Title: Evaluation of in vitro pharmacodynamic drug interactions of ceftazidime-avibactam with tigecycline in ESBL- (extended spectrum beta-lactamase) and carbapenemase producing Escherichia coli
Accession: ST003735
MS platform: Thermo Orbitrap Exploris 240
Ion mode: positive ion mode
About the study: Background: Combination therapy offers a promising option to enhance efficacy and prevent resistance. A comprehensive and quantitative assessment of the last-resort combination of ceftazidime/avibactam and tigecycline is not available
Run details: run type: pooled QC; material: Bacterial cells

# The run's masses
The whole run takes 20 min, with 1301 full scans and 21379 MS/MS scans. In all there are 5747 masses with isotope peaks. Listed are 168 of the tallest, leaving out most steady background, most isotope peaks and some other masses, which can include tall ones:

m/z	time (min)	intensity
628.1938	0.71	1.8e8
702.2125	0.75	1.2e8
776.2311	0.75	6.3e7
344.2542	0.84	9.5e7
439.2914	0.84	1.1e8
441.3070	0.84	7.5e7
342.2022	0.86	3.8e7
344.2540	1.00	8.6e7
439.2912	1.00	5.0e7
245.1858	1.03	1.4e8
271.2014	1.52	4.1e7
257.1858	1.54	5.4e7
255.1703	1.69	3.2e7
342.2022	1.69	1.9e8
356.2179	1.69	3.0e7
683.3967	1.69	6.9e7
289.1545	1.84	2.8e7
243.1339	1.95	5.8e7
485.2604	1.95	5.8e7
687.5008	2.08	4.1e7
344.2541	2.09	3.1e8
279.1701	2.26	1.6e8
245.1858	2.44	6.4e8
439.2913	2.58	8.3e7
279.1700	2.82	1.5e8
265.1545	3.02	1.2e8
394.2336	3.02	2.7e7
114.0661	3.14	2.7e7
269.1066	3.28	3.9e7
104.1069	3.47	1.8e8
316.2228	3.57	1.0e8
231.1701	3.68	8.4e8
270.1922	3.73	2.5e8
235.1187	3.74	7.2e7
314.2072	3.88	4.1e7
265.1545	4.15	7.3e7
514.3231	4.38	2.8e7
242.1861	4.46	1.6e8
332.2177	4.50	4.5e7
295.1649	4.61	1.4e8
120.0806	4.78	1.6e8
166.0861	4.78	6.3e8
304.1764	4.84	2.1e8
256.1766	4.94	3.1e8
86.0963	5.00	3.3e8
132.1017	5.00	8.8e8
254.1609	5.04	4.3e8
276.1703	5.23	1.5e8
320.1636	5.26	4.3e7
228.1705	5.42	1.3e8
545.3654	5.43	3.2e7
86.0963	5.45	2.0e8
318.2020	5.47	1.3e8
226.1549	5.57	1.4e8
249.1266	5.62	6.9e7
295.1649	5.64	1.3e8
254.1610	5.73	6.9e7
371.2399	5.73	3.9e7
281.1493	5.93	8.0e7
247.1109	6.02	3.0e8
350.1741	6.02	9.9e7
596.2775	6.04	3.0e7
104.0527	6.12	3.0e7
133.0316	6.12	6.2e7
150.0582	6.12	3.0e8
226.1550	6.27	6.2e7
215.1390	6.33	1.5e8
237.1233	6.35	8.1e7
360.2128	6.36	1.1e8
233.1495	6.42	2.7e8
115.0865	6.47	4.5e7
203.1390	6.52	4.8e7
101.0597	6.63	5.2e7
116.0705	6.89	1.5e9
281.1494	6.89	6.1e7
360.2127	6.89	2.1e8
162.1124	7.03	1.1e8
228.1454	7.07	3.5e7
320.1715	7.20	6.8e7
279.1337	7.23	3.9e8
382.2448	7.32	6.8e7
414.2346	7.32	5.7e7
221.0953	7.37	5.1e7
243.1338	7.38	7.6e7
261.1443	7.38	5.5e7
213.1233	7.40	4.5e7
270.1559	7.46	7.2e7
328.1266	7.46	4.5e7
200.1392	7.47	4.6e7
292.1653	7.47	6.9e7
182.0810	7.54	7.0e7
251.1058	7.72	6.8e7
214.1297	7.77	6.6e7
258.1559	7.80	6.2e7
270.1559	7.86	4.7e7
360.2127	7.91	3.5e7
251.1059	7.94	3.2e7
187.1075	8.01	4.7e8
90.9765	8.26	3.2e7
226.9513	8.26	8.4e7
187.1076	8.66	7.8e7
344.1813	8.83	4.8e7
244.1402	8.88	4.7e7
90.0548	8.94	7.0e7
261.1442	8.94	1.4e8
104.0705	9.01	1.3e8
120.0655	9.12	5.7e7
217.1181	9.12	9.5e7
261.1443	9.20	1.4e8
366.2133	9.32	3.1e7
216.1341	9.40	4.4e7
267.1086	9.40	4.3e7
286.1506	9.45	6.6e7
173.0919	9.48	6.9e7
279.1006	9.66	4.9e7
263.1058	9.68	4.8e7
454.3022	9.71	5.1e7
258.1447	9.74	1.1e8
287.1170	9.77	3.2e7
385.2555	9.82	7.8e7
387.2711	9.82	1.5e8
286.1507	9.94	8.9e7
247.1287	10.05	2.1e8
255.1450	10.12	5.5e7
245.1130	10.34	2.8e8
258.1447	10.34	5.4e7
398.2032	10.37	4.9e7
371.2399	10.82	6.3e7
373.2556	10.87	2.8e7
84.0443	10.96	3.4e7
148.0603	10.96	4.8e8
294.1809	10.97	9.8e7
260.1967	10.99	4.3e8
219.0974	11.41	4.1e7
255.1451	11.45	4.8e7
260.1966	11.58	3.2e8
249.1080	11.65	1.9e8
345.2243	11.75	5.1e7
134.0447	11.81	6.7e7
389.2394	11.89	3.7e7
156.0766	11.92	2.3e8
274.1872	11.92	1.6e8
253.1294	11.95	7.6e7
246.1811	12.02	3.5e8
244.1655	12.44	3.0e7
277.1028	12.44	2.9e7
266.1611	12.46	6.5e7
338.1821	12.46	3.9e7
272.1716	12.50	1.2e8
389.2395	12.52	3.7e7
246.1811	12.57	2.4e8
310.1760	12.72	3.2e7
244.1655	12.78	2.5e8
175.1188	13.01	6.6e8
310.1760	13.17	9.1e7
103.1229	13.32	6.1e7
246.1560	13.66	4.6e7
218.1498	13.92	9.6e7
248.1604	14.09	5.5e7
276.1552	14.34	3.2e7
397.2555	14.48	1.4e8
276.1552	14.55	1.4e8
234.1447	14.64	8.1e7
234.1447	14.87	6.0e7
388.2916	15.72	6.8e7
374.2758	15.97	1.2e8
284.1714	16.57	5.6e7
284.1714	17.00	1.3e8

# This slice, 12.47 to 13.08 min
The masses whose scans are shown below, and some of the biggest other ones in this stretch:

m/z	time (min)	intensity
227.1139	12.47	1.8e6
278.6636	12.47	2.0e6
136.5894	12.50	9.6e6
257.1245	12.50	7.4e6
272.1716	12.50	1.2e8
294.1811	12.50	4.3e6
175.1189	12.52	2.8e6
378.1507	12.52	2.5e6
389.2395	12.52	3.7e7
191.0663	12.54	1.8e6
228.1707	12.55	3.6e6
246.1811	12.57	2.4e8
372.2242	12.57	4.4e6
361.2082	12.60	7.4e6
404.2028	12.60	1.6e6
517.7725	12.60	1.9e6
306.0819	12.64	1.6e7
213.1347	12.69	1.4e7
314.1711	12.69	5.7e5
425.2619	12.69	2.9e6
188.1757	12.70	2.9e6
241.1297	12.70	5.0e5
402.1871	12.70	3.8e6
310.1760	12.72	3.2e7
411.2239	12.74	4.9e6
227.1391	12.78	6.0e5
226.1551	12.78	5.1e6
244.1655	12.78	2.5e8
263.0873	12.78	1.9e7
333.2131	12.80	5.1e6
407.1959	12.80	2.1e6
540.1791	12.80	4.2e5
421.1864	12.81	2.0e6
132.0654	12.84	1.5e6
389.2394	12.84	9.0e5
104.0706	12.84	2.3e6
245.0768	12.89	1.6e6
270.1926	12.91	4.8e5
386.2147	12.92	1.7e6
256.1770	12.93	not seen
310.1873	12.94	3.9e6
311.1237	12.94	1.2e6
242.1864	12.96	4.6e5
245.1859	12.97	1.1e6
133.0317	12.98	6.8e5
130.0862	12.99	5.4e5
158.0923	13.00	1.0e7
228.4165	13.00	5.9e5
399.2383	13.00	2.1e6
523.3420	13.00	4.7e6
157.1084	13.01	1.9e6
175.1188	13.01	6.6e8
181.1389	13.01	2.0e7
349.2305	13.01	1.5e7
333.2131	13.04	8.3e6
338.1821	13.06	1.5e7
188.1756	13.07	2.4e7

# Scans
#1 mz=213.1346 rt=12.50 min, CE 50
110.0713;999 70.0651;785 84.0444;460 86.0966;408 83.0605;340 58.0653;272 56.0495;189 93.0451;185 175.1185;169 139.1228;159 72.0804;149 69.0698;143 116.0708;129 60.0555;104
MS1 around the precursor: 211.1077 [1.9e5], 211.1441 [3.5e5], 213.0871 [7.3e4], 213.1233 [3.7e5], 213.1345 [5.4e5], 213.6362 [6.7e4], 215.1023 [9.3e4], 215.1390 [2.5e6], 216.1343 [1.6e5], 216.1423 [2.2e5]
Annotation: Likely formula C9H16N4O2 ([M+H]+, ion C9H17N4O2+). (p = 0.94). Class: Carboxylic acids and derivatives.
Possible structures for C9H16N4O2 [M+H]+ (probability): 3-aminopropyl (2S)-2-amino-3-(1H-imidazol-5-yl)propanoate, NCCCOC(=O)C(N)Cc1cnc[nH]1: 0.13; NC(Cc1cnc[nH]1)C(=O)NCCCO (in silico): 0.06; something else: 0.81
Peak formulas, by exact mass: 56.0495 C3H6N+; 58.0653 C3H8N+; 69.0698 C5H9+; 70.0651 C4H8N+; 72.0804 C4H10N+; 83.0605 C4H7N2+; 84.0444 C4H6NO+; 86.0966 C5H12N+; 93.0451 C5H5N2+; 110.0713 C5H8N3+; 116.0708 C5H10NO2+ (loss of C4H7N3); 139.1228 C8H15N2+ (loss of CH2N2O2); 175.1185 C6H15N4O2+ (loss of C3H2)

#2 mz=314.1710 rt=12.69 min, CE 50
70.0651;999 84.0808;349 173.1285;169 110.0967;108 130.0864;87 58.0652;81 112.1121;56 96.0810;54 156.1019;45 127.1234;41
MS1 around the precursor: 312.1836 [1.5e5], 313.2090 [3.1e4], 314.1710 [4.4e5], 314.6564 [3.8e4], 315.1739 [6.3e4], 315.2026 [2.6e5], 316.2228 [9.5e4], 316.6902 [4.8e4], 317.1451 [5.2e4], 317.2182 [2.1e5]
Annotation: Likely formula C14H23N3O5 ([M+H]+, ion C14H24N3O5+). (p = 0.77). Class: Carboxylic acids and derivatives.
Peak formulas, by exact mass: 58.0652 C3H8N+; 70.0651 C4H8N+; 84.0808 C5H10N+; 96.0810 C6H10N+; 110.0967 C7H12N+; 112.1121 C7H14N+; 127.1234 C7H15N2+; 130.0864 C6H12NO2+; 156.1019 C8H14NO2+; 173.1285 C8H17N2O2+

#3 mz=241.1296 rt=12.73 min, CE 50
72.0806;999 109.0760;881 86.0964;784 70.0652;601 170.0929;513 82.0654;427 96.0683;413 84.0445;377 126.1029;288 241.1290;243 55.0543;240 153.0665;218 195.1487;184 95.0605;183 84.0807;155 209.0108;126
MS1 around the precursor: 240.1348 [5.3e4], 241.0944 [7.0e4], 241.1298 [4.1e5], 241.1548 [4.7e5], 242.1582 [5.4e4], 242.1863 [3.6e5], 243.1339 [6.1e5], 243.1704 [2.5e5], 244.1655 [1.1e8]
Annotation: Likely formula C10H16N4O3 ([M+H]+, ion C10H17N4O3+). (p = 0.98).
Peak formulas, by exact mass: 55.0543 C4H7+; 70.0652 C4H8N+; 72.0806 C4H10N+; 82.0654 C5H8N+; 84.0445 C4H6NO+; 84.0807 C5H10N+; 86.0964 C5H12N+; 95.0605 C5H7N2+; 109.0760 C6H9N2+; 126.1029 C6H12N3+; 153.0665 C7H9N2O2+ (loss of C3H8N2O); 170.0929 C7H12N3O2+ (loss of C3H5NO); 241.1290 C10H17N4O3+ (precursor)

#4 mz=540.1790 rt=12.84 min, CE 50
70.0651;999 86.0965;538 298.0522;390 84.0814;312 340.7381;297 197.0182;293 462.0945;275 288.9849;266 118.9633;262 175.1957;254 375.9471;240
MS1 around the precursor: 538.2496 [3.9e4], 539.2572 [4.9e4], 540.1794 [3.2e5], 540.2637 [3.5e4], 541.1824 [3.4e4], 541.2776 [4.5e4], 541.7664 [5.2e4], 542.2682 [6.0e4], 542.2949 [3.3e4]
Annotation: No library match. No formula scored well. By mass alone: 86.0965 C5H12N+, 70.0651 C4H8N+. Possible markers: 86.0965 (leucine or isoleucine immonium), 70.0651 (proline immonium).

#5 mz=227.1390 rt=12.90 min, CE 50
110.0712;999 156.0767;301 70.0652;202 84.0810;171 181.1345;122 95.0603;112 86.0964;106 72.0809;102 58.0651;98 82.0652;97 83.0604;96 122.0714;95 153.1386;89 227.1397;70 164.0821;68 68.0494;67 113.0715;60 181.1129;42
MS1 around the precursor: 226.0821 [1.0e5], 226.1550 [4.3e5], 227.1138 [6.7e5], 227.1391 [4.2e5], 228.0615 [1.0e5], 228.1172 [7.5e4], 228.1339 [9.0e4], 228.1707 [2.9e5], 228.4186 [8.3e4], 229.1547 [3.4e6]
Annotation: Likely formula C11H18N2O3 ([M+H]+, ion C11H19N2O3+). The spectrum may be mixed.

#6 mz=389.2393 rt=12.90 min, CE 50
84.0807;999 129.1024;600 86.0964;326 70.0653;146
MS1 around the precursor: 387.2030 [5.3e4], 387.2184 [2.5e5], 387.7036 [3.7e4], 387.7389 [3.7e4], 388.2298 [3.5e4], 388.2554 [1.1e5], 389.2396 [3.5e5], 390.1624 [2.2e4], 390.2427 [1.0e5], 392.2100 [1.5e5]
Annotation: Tentatively Lys-Ile-Glu, CCC(C)C(NC(=O)C(N)CCCCN)C(=O)NC(CCC(=O)O)C(=O)O or a related isomer (C17H32N4O6, [M+H]+). (p = 0.51). Class: Polypeptides.
Possible structures for C17H32N4O6 [M+H]+ (probability): Lys-Ile-Glu, CCC(C)C(NC(=O)C(N)CCCCN)C(=O)NC(CCC(=O)O)C(=O)O: 0.30; Lys-Leu-Glu, CC(C)CC(NC(=O)C(N)CCCCN)C(=O)NC(CCC(=O)O)C(=O)O: 0.11; something else: 0.59
Peak formulas, by exact mass: 70.0653 C4H8N+; 84.0807 C5H10N+; 86.0964 C5H12N+; 129.1024 C6H13N2O+

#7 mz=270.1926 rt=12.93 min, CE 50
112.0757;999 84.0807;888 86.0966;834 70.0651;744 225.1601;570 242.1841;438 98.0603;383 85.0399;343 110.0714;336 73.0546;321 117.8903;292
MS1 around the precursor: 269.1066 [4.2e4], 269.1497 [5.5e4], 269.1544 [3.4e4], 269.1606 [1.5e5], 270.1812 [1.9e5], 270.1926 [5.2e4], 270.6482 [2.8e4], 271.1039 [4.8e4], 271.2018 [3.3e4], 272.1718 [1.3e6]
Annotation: Ion formula probably C12H24N5O2+. The call may need more than this one scan. (p = 0.80) The spectrum may be mixed.
Possible structures for C12H23N5O2 [M+H]+ (probability): cyclo(L-Leu-Arg), CC(C)CC1NC(=O)C(CCCNC(=N)N)NC1=O: 0.17; something else: 0.83
Peak formulas, by exact mass: 70.0651 C4H8N+; 84.0807 C5H10N+; 85.0399 C3H5N2O+; 86.0966 C5H12N+; 98.0603 C5H8NO+; 110.0714 C5H8N3+; 112.0757 C6H10NO+

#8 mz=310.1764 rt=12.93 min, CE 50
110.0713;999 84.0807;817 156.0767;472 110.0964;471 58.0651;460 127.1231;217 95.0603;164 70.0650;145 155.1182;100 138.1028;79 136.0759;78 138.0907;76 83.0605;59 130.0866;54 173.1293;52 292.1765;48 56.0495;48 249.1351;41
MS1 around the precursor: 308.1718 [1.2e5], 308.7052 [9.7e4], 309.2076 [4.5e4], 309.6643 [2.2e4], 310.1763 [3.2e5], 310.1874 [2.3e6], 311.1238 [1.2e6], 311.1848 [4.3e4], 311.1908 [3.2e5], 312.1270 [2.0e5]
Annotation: Likely formula C15H23N3O4 ([M+H]+, ion C15H24N3O4+). (p = 0.79) The spectrum may be mixed.
Peak formulas, by exact mass: 56.0495 C3H6N+; 58.0651 C3H8N+; 70.0650 C4H8N+; 83.0605 C4H7N2+; 84.0807 C5H10N+; 95.0603 C5H7N2+; 110.0713 C5H8N3+; 110.0964 C7H12N+; 127.1231 C7H15N2+; 130.0866 C6H12NO2+; 136.0759 C8H10NO+; 138.0907 C8H12NO+; 138.1028 C7H12N3+; 155.1182 C8H15N2O+; 156.0767 C6H10N3O2+; 173.1293 C8H17N2O2+

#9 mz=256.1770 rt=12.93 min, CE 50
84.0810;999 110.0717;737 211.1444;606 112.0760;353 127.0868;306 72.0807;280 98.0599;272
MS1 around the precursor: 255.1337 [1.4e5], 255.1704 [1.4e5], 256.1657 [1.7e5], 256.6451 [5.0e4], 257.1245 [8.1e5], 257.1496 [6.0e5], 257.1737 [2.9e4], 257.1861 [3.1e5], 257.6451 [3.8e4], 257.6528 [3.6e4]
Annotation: Ion formula probably C11H22N5O2+. This ion alone may not settle the call. (p = 0.70).
Peak formulas, by exact mass: 72.0807 C4H10N+; 84.0810 C5H10N+; 98.0599 C5H8NO+; 110.0717 C5H8N3+; 112.0760 C6H10NO+; 127.0868 C6H11N2O+

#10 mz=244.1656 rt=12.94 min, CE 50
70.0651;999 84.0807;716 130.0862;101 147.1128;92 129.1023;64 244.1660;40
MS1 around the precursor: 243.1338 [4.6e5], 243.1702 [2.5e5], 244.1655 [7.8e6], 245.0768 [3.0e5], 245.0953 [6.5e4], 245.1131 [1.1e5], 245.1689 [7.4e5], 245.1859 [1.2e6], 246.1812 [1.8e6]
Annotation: Tentatively Lysylproline, NCCCCC(N)C(=O)N1CCCC1C(=O)O or a related isomer (C11H21N3O3, [M+H]+). (p = 0.50). Class: Carboxylic acids and derivatives.
Possible structures for C11H21N3O3 [M+H]+ (probability): Lysylproline, NCCCCC(N)C(=O)N1CCCC1C(=O)O: 0.17; prolyllysine, NCCCCC(NC(=O)C1CCCN1)C(=O)O: 0.14; something else: 0.69
Peak formulas, by exact mass: 70.0651 C4H8N+; 84.0807 C5H10N+; 129.1023 C6H13N2O+; 130.0862 C6H12NO2+; 147.1128 C6H15N2O2+ (loss of C5H7NO); 244.1660 C11H22N3O3+ (precursor)

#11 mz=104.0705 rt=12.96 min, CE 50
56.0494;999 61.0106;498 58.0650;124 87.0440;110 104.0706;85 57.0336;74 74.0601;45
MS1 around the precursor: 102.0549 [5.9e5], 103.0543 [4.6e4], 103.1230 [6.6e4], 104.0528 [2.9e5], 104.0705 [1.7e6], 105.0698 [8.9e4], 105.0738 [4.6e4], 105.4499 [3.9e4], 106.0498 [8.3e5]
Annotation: Likely formula C4H9NO2 ([M+H]+, ion C4H10NO2+). (p = 0.86).
Possible structures for C4H9NO2 [M+H]+ (probability): (3-aminooxetan-3-yl)methanol, NC1(CO)COC1: 0.11; something else: 0.89
Peak formulas, by exact mass: 56.0494 C3H6N+ (loss of CH4O2); 57.0336 C3H5O+ (loss of CH5NO); 58.0650 C3H8N+ (loss of CH2O2); 74.0601 C3H8NO+ (loss of CH2O); 87.0440 C4H7O2+ (loss of NH3); 104.0706 C4H10NO2+ (precursor)

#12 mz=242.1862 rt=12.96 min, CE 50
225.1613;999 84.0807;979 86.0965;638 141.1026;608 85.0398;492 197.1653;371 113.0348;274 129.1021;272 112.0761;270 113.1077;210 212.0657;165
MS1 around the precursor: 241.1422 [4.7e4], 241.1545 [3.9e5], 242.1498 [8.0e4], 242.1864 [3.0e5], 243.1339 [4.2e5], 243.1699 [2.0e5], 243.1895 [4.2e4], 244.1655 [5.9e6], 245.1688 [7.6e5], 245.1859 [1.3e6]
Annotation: Likely formula C12H23N3O2 ([M+H]+, ion C12H24N3O2+). (p = 0.74).
Possible structures for C12H23N3O2 [M+H]+ (probability): 3-(4-aminobutyl)-6-(2-methylpropyl)piperazine-2,5-dione, CC(C)CC1NC(=O)C(CCCCN)NC1=O: 0.23; 3-(4-aminobutyl)-6-[(2S)-butan-2-yl]piperazine-2,5-dione, CCC(C)C1NC(=O)C(CCCCN)NC1=O (in silico): 0.04; something else: 0.73
Peak formulas, by exact mass: 84.0807 C5H10N+; 85.0398 C3H5N2O+; 86.0965 C5H12N+; 112.0761 C6H10NO+; 113.0348 C4H5N2O2+; 113.1077 C6H13N2+; 129.1021 C6H13N2O+; 141.1026 C7H13N2O+; 197.1653 C11H21N2O+ (loss of CH3NO)

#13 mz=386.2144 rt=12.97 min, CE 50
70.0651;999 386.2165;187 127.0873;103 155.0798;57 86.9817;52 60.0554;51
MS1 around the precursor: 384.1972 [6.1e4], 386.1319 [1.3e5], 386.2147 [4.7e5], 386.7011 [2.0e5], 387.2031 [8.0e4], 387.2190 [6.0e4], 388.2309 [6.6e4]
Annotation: Ion formula probably C15H28N7O5+. (p = 0.56).
Possible structures for C15H27N7O5 [M+H]+ (probability): N=C(N)NCCCC(NC(=O)CNC(=O)C1CCCN1C(=O)CN)C(=O)O (in silico): 0.07; asparagylprolylarginine, NC(=O)CC(N)C(=O)N1CCCC1C(=O)NC(CCCN=C(N)N)C(=O)O: 0.04; something else: 0.89
Peak formulas, by exact mass: 70.0651 C4H8N+; 127.0873 C6H11N2O+; 386.2165 C15H28N7O5+ (precursor)

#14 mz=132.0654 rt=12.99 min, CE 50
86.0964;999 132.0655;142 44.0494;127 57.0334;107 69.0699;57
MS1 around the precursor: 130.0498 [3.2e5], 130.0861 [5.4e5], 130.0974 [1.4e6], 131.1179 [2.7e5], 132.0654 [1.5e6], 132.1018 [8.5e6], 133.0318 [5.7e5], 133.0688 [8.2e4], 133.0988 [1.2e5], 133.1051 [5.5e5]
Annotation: Composition C5H10NO3+; not identified further. Some main peaks are unassigned, so the spectrum may be mixed. The spectrum may be mixed.

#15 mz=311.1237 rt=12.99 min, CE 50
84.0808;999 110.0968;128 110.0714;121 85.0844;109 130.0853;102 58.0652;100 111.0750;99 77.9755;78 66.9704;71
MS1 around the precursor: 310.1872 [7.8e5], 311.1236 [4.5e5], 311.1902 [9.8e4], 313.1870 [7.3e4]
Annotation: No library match. Formula candidates: C14H19N2O6+, score 0.30. By mass alone: 110.0968 C7H12N+, 110.0714 C5H8N3+, 84.0808 C5H10N+, 58.0652 C3H8N+. Possible markers: 84.0808 (lysine or pipecolate immonium).

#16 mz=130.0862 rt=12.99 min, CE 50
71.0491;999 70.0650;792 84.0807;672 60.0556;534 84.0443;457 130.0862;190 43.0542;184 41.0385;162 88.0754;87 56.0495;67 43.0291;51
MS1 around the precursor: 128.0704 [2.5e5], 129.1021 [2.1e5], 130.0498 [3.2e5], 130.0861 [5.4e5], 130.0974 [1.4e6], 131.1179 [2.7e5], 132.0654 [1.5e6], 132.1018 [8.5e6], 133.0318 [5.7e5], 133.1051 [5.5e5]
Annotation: Likely formula C6H11NO2 ([M+H]+, ion C6H12NO2+). (p = 0.86) The spectrum may be mixed.
Possible structures for C6H11NO2 [M+H]+ (probability): 4-Acetamidobutanal, CC(=O)NCCCC=O: 0.27; Pipecolic acid, O=C(O)C1CCCCN1: 0.04; something else: 0.69
Peak formulas, by exact mass: 41.0385 C3H5+ (loss of C3H7NO2); 43.0542 C3H7+ (loss of C3H5NO2); 56.0495 C3H6N+ (loss of C3H6O2); 70.0650 C4H8N+ (loss of C2H4O2); 71.0491 C4H7O+ (loss of C2H5NO); 84.0443 C4H6NO+ (loss of C2H6O); 84.0807 C5H10N+ (loss of CH2O2); 88.0754 C4H10NO+ (loss of C2H2O); 130.0862 C6H12NO2+ (precursor)

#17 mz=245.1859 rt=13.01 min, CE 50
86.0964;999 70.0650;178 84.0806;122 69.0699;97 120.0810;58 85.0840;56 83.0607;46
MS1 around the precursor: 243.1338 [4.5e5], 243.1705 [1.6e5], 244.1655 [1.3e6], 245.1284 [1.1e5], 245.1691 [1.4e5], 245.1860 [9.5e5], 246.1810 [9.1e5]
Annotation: Tentatively H-Leu-Ile-OH, CCC(C)C(NC(=O)C(N)CC(C)C)C(=O)O or a related isomer (C12H24N2O3, [M+H]+). (p = 0.56). Class: Carboxylic acids and derivatives.
Peak formulas, by exact mass: 69.0699 C5H9+; 70.0650 C4H8N+; 83.0607 C4H7N2+; 84.0806 C5H10N+; 86.0964 C5H12N+; 120.0810 C8H10N+

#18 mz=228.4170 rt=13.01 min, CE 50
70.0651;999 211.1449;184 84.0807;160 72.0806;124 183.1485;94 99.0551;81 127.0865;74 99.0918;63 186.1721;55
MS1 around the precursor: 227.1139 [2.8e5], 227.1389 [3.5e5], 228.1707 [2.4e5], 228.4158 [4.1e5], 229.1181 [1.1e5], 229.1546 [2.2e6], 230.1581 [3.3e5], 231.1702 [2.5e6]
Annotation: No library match. No formula scored well.

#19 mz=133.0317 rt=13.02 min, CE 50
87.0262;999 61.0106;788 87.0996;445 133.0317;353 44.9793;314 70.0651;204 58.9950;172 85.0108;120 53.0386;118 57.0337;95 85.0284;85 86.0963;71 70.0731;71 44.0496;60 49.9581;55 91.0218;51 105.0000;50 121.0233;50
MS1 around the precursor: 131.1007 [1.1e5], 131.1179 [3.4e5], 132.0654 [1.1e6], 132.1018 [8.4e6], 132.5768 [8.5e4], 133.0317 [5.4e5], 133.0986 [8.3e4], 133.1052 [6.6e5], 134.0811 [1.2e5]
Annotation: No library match. No formula scored well. Neutral losses: CH2O2 to 87.0262. By mass alone: 85.0284 C4H5O2+, 57.0337 C3H5O+, 53.0386 C4H5+. The spectrum may be mixed.

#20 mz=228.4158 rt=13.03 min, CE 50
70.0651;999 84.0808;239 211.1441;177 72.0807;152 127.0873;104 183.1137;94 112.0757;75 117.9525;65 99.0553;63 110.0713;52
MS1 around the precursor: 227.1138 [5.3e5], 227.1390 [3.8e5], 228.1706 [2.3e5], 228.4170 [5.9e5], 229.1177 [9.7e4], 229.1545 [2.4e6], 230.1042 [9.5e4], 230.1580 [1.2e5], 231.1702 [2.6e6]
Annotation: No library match. No formula scored well.

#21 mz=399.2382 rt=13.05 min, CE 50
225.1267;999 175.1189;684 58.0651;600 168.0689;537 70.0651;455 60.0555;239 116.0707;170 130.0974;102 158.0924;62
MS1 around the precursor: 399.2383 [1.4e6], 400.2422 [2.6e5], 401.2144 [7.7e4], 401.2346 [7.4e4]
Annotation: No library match. Formula candidates: C22H31N4O3+, score 0.08. By mass alone: 158.0924 C6H12N3O2+, 130.0974 C5H12N3O+, 116.0707 C5H10NO2+, 70.0651 C4H8N+, 58.0651 C3H8N+. Possible markers: 70.0651 (proline immonium).

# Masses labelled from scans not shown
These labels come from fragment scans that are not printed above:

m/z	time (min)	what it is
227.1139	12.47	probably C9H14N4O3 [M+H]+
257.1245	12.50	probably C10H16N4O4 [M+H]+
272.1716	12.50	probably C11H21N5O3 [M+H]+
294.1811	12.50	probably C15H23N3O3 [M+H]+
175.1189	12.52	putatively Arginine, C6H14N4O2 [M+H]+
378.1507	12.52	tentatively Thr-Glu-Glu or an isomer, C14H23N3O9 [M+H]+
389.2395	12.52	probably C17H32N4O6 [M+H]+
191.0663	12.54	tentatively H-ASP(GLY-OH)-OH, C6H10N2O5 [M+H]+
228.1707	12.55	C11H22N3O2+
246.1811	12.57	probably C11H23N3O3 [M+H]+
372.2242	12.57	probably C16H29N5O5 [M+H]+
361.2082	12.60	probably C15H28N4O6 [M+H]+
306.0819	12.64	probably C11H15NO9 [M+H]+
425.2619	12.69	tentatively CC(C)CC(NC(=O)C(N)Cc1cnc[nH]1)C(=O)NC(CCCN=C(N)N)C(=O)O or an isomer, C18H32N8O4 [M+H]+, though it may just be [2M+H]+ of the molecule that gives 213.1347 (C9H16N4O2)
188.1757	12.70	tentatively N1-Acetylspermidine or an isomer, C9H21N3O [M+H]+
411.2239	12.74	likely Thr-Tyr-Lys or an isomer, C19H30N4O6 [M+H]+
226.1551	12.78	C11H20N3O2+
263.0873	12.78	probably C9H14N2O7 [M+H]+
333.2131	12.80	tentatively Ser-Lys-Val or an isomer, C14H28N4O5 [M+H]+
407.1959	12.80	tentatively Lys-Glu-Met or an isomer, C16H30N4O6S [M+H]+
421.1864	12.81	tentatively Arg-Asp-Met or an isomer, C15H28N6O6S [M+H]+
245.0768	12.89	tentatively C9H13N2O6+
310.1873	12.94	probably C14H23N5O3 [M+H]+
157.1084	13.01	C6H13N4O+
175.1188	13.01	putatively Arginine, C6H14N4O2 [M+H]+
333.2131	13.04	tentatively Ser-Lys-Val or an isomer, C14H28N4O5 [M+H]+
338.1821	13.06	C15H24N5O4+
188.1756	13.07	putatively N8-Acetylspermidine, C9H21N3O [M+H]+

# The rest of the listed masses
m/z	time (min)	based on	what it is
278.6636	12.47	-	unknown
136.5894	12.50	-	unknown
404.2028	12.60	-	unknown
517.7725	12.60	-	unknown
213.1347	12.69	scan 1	probably C9H16N4O2 [M+H]+
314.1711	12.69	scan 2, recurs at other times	probably C14H23N3O5 [M+H]+ (perhaps background, or a peak's tail)
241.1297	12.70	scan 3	probably C10H16N4O3 [M+H]+
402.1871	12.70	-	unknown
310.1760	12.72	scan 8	probably C15H23N3O4 [M+H]+ (the spectrum may be mixed)
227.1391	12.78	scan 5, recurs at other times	probably C11H18N2O3 [M+H]+ (the spectrum may be mixed) (perhaps background, or a peak's tail)
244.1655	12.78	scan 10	tentatively Lysylproline or an isomer, C11H21N3O3 [M+H]+
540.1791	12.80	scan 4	unknown
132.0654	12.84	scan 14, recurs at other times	probably C5H10NO3+ (the spectrum may be mixed) (perhaps background, or a peak's tail)
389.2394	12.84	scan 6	tentatively Lys-Ile-Glu or an isomer, C17H32N4O6 [M+H]+
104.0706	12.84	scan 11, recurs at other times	probably C4H9NO2 [M+H]+ (perhaps background, or a peak's tail)
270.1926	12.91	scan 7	tentatively C12H24N5O2+ (the spectrum may be mixed)
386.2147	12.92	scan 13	tentatively C15H28N7O5+
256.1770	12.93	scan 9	tentatively C11H22N5O2+ (not in the survey scan, so doubtful)
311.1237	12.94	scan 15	unknown
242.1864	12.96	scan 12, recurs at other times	probably C12H23N3O2 [M+H]+ (perhaps background, or a peak's tail)
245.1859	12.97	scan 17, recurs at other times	tentatively H-Leu-Ile-OH or an isomer, C12H24N2O3 [M+H]+ (perhaps background, or a peak's tail)
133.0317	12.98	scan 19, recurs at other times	unknown (perhaps background, or a peak's tail)
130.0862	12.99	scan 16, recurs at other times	probably C6H11NO2 [M+H]+ (the spectrum may be mixed) (perhaps background, or a peak's tail)
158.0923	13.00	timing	probably [M+H-NH3]+ of the molecule that gives 175.1188 (putatively Arginine)
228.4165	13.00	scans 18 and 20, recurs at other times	unknown (perhaps background, or a peak's tail)
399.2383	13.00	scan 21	unknown
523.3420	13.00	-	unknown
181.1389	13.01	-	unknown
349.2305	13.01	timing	probably [2M+H]+ of the molecule that gives 175.1188 (putatively Arginine)

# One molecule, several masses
- At 13.01 min, 3 masses probably come from one molecule, putatively Arginine (C6H14N4O2): 175.1188 [M+H]+, 349.2305 [2M+H]+ and 158.0923 [M+H-NH3]+.